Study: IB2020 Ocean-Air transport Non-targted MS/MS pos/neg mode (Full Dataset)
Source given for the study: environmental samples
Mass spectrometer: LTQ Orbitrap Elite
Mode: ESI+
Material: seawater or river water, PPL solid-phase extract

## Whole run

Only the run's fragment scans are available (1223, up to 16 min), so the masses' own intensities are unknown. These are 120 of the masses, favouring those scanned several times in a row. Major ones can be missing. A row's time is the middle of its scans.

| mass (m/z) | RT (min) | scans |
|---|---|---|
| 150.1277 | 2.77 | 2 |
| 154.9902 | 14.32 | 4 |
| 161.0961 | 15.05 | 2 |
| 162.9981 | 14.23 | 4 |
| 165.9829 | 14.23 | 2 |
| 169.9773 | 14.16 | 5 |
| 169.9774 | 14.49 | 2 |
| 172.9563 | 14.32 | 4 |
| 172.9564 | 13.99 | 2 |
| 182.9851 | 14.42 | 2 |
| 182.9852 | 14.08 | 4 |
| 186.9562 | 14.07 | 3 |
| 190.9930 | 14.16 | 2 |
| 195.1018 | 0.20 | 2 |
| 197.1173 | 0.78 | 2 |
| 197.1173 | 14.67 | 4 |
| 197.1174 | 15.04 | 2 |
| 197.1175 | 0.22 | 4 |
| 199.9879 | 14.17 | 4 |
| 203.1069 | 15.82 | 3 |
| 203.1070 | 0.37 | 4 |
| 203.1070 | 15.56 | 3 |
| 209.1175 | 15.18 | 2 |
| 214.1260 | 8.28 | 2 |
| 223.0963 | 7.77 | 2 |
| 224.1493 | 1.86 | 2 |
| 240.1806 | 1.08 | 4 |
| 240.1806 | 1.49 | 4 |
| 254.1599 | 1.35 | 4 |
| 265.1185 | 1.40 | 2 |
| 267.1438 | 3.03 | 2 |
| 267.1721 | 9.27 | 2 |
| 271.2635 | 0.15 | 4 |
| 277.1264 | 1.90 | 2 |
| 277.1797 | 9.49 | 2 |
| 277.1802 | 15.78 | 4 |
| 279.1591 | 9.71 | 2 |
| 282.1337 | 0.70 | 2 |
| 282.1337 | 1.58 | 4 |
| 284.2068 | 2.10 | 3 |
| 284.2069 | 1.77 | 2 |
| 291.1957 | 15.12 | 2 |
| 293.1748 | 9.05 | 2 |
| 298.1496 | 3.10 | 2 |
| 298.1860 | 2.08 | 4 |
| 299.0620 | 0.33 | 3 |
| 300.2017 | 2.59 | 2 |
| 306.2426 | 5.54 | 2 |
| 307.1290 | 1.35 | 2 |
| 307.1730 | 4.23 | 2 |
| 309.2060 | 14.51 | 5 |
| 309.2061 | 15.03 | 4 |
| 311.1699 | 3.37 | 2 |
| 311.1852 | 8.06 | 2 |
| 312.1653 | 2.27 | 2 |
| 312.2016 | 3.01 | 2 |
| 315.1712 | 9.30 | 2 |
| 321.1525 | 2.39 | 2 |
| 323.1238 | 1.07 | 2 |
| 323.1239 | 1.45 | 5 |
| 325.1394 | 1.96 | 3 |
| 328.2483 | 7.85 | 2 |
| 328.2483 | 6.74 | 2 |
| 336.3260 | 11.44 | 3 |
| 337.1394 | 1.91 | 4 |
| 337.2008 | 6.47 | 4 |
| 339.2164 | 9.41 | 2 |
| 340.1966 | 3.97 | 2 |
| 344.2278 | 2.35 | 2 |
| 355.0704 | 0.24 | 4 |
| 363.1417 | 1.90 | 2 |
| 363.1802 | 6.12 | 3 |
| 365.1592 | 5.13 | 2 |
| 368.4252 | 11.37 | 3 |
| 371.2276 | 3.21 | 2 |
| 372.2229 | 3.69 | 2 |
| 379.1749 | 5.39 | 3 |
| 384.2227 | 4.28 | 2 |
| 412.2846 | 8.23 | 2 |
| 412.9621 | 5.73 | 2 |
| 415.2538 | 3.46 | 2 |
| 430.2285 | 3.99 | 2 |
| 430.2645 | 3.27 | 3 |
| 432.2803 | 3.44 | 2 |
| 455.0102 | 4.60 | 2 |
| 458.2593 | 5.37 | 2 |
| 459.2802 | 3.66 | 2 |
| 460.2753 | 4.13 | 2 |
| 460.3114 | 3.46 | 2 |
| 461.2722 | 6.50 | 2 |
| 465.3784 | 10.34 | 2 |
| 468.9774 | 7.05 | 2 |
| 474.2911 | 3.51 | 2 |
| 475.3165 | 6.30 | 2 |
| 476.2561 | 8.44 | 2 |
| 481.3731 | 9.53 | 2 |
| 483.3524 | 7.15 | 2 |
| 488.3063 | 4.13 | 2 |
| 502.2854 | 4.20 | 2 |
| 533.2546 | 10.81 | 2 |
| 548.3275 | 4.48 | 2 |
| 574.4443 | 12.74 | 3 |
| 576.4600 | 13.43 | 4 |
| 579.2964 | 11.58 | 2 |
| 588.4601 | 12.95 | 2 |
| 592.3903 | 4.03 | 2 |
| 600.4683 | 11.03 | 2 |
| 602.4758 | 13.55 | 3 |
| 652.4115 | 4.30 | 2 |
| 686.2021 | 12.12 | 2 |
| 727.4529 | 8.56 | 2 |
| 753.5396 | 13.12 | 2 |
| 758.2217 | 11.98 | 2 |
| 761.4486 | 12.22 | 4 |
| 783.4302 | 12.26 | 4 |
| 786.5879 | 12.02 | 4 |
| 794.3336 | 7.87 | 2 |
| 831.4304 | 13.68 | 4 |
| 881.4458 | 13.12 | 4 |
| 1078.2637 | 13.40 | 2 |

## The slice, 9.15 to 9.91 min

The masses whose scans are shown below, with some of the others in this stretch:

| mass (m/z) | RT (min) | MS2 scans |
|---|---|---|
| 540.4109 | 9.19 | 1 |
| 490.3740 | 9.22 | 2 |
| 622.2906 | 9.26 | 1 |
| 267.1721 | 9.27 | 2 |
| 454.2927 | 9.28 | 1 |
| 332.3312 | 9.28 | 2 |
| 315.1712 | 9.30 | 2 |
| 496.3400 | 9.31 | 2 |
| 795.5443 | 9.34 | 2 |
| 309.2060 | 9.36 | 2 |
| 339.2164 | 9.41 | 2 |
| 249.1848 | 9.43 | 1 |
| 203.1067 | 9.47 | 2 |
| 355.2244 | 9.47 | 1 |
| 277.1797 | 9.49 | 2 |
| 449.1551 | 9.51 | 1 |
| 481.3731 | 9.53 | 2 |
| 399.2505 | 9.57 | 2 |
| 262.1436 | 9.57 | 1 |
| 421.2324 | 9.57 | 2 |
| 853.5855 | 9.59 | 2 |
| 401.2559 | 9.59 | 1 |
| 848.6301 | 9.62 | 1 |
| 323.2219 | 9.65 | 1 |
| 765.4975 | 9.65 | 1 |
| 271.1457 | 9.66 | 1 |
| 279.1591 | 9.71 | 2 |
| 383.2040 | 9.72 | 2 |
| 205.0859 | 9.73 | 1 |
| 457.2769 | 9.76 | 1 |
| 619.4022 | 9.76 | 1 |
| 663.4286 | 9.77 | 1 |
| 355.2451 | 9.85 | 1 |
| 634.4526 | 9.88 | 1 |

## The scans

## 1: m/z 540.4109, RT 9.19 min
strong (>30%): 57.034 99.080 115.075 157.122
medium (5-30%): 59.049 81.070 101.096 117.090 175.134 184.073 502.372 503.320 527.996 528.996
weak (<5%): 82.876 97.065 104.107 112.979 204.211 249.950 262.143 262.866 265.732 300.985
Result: C27H58NO9+; most likely C27H54O9 as [M+NH4]+. No structure assigned. Confidence 0.87.
Possible structures for C27H54O9 [M+NH4]+ (probability):
- 19% C=CCOCC(C)OCC(C)OCC(C)OCC(C)OCC(C)OCC(C)OCC(C)OCC(C)O (in silico)
- 3% C=CCOC(C)COC(C)COC(C)COC(C)COC(C)COC(C)COC(C)COC(C)CO (in silico)
- 78% not listed
Assigned peaks:
- 57.034: C3H5O+
- 59.049: C3H7O+
- 81.070: C6H9+
- 99.080: C6H11O+
- 101.096: C6H13O+
- 115.075: C6H11O2+
- 117.090: C6H13O2+
- 157.122: C9H17O2+

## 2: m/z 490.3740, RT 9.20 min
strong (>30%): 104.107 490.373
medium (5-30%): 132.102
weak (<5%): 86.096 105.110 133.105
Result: Likely LDGCC 16:0, CCCCCCCCCCCCCCCC(=O)OCC(O)COC(OCC[N+](C)(C)C)C(=O)[O-] or a close isomer (C26H51NO7, [M+H]+). Confidence 0.84.
Assigned peaks:
- 104.107: C5H14NO+
- 132.102: C6H14NO2+
- 490.373: precursor

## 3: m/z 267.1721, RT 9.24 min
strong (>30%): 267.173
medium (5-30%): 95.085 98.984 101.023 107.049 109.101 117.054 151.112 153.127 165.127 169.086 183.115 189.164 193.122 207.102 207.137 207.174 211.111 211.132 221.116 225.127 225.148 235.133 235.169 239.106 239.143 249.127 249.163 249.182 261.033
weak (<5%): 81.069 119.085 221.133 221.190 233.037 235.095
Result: Low-mass fragments fit 165.127 C11H17O+, 153.127 C10H17O+, 119.085 C9H11+, 109.101 C8H13+, 107.049 C7H7O+, 95.085 C7H11+, 81.069 C6H9+. No confident formula. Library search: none.

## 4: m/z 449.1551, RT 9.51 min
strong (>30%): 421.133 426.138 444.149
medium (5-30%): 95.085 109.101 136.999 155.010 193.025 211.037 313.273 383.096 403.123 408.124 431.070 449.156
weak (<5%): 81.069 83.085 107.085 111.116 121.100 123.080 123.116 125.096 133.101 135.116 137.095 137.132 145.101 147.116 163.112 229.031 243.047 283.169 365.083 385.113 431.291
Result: Low-mass fragments fit 109.101 C8H13+, 95.085 C7H11+. No confident formula. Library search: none.

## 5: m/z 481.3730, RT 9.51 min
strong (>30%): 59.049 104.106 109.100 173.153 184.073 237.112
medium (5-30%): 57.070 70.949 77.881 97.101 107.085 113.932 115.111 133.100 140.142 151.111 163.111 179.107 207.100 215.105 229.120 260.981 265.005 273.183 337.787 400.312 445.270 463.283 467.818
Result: Low-mass fragments fit 173.153 C10H21O2+, 163.111 C11H15O+, 151.111 C10H15O+, 115.111 C7H15O+, 109.100 C8H13+, 107.085 C8H11+, 104.106 C5H14NO+, 97.101 C7H13+, 59.049 C3H7O+, 57.070 C4H9+. Possible markers: 104.106 (choline). No confident formula. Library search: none.

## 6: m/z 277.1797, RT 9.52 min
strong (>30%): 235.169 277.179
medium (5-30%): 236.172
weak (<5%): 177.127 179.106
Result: C17H25O3+; most likely C17H24O3 as [M+H]+. No structure assigned. Confidence 0.73.
Possible structures for C17H24O3 [M+H]+ (probability):
- 9% (3,6-ditert-butyl-2-formylphenyl) acetate, CC(=O)Oc1c(C(C)(C)C)ccc(C(C)(C)C)c1C=O
- 4% (2,6-ditert-butyl-4-formylphenyl) acetate, CC(=O)Oc1c(C(C)(C)C)cc(C=O)cc1C(C)(C)C
- 3% CC(=O)OC=C1C=C(C(C)(C)C)C(=O)C(C(C)(C)C)=C1
- 84% not listed
Assigned peaks:
- 235.169: C15H23O2+
- 277.179: precursor

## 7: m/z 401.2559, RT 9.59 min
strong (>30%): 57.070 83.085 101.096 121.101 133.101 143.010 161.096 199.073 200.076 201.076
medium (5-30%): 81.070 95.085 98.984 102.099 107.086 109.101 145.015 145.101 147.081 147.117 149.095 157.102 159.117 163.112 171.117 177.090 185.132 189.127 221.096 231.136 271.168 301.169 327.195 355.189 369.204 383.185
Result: Low-mass fragments fit 171.117 C13H15+, 163.112 C11H15O+, 147.117 C11H15+, 145.101 C11H13+, 133.101 C10H13+, 121.101 C9H13+, 109.101 C8H13+, 107.086 C8H11+, 101.096 C6H13O+, 95.085 C7H11+, 83.085 C6H11+, 81.070 C6H9+, 57.070 C4H9+. No confident formula. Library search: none.

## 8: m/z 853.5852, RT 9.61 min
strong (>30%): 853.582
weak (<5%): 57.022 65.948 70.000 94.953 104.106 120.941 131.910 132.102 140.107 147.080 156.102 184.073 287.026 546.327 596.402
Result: Low-mass fragments fit 156.102 C8H14NO2+, 140.107 C8H14NO+, 132.102 C6H14NO2+, 104.106 C5H14NO+. Possible markers: 104.106 (choline). No confident formula. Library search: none.

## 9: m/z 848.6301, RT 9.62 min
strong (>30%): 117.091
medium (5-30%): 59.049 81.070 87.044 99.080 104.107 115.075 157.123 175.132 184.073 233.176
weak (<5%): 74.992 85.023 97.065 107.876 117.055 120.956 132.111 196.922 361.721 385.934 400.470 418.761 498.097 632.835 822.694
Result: [M+NH4]+ of C42H86O15, probably CC(O)COC(C)COC(C)COC(C)COC(C)COC(C)COC(C)COC(C)COC(C)COC(C)COC(C)COC(C)COC(C)COC(C)CO. Confidence 0.75. Class: Organooxygen compounds.
Possible structures for C42H86O15 [M+NH4]+ (probability):
- 75% CC(O)COC(C)COC(C)COC(C)COC(C)COC(C)COC(C)COC(C)COC(C)COC(C)COC(C)COC(C)COC(C)COC(C)CO
- 25% not listed
Assigned peaks:
- 59.049: C3H7O+
- 81.070: C6H9+
- 87.044: C4H7O2+
- 97.065: C6H9O+
- 99.080: C6H11O+
- 115.075: C6H11O2+
- 117.055: C5H9O3+
- 117.091: C6H13O2+
- 175.132: C9H19O3+

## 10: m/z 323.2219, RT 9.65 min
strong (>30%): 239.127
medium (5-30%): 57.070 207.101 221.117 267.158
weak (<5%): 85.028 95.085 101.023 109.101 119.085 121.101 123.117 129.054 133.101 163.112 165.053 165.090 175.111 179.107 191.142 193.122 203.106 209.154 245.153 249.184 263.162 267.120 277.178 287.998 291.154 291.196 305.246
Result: C19H31O4+; most likely C19H30O4 as [M+H]+. No structure assigned. Confidence 0.84.
Assigned peaks:
- 57.070: C4H9+
- 207.101: C12H15O3+
- 221.117: C13H17O3+
- 239.127: C13H19O4+
- 267.158: C15H23O4+

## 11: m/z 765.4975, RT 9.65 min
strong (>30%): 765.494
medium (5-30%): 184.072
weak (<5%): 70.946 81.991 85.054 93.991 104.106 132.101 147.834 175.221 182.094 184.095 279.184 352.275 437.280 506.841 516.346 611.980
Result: Low-mass fragments fit 132.101 C6H14NO2+, 104.106 C5H14NO+. Possible markers: 104.106 (choline). No confident formula. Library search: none.

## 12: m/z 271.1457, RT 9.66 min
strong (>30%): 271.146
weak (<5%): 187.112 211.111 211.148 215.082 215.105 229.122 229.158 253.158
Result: Reads as calcium adduct ion (CaC13H24N2Na+). Confidence 0.50.

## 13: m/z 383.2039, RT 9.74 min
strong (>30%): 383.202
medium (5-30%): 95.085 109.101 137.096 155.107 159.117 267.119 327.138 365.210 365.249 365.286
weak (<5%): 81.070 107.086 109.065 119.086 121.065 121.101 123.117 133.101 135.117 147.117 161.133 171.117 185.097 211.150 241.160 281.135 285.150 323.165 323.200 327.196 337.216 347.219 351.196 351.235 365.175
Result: The ion is C18H32NaO7+. A better scan would help confirm this.

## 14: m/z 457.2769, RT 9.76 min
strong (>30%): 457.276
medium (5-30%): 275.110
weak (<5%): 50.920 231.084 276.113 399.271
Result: [M+Na]+ of C22H42O8; a weak lead is CCCCCCCCCCCC(=O)OCCOCCOCCOCCOCC(=O)O or something close to it. Confidence 0.70.
Assigned peaks:
- 231.084: C8H16NaO6+
- 275.110: C10H20NaO7+
- 399.271: C20H40NaO6+
- 457.276: precursor

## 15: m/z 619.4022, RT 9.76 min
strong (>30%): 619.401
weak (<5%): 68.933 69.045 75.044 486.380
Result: The ion is C30H60NaO11+. This ion alone may not settle the call.

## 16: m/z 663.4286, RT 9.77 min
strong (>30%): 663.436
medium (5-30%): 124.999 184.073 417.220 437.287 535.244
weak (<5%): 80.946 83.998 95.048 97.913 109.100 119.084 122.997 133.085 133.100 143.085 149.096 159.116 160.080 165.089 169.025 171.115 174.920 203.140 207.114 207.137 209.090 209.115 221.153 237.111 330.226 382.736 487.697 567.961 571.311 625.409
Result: Low-mass fragments fit 159.116 C12H15+, 149.096 C10H13O+, 143.085 C11H11+, 133.100 C10H13+, 133.085 C6H13O3+, 109.100 C8H13+. Possible markers: 133.085 (polyethylene glycol unit). No confident formula. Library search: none.

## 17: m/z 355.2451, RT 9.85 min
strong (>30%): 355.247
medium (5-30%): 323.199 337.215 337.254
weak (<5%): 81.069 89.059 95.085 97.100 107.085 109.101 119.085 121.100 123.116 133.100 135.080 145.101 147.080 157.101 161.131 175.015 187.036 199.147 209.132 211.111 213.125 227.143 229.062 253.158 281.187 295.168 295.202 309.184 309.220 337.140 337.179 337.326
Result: Low-mass fragments fit 161.131 C12H17+, 157.101 C12H13+, 145.101 C11H13+, 135.080 C9H11O+, 133.100 C10H13+, 121.100 C9H13+, 109.101 C8H13+, 107.085 C8H11+, 97.100 C7H13+, 95.085 C7H11+, 89.059 C4H9O2+, 81.069 C6H9+. No confident formula. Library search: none.

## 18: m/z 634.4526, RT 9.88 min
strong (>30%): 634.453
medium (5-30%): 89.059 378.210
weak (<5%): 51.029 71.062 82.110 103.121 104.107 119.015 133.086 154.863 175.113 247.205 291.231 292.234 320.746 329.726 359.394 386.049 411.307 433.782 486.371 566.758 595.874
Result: Ion formula probably C33H64NO10+.

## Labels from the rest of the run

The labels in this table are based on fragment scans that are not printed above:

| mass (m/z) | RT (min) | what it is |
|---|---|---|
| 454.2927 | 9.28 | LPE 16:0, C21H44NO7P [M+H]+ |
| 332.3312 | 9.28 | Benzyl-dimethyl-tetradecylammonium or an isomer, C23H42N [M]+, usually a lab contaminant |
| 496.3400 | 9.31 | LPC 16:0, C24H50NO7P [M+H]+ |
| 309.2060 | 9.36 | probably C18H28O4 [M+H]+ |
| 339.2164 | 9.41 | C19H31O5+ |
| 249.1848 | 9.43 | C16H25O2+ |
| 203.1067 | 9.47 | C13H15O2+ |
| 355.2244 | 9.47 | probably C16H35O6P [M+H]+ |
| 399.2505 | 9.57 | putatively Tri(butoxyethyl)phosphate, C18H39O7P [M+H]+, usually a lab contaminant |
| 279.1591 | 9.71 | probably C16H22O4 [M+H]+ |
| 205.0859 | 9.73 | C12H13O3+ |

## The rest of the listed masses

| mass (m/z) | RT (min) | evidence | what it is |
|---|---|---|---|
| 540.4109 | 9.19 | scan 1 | probably C27H54O9 [M+NH4]+ |
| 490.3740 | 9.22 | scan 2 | likely LDGCC 16:0 or an isomer, C26H51NO7 [M+H]+ |
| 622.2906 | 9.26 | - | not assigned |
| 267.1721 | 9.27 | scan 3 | not assigned |
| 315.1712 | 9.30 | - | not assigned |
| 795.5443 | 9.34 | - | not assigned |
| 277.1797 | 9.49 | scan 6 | probably C17H24O3 [M+H]+ |
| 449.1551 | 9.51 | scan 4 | not assigned |
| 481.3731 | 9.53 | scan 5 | not assigned |
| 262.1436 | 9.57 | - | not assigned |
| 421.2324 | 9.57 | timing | probably [M+Na]+ of the molecule that gives 399.2505 (putatively Tri(butoxyethyl)phosphate), usually a lab contaminant |
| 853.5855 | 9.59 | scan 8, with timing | probably [M+Na]+ of the molecule that gives 848.6301 (C42H86O15), usually a lab contaminant |
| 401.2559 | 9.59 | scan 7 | not assigned |
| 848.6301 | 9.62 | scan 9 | likely CC(O)COC(C)COC(C)COC(C)COC(C)COC(C)COC(C)COC(C)COC(C)COC(C)COC(C)COC(C)COC(C)COC(C)CO, C42H86O15 [M+NH4]+, usually a lab contaminant |
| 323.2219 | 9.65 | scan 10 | probably C19H30O4 [M+H]+ |
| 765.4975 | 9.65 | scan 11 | not assigned |
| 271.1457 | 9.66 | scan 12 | probably a calcium adduct ion |
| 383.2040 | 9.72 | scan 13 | probably C18H32NaO7+ |
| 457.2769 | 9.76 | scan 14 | tentatively CCCCCCCCCCCC(=O)OCCOCCOCCOCCOCC(=O)O or an isomer, C22H42O8 [M+Na]+, usually a lab contaminant |
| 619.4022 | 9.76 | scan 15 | probably C30H60NaO11+ |
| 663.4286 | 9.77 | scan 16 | not assigned |
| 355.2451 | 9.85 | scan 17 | not assigned |
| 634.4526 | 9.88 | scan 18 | tentatively C33H64NO10+ |

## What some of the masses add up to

- At 9.57 min, 2 masses probably come from one molecule, putatively Tri(butoxyethyl)phosphate (C18H39O7P), usually a lab contaminant: 399.2505 [M+H]+ and 421.2324 [M+Na]+.
- At 9.62 min, 2 masses probably come from one molecule, likely CC(O)COC(C)COC(C)COC(C)COC(C)COC(C)COC(C)COC(C)COC(C)COC(C)COC(C)COC(C)COC(C)COC(C)CO (C42H86O15), usually a lab contaminant: 848.6301 [M+NH4]+ and 853.5855 [M+Na]+.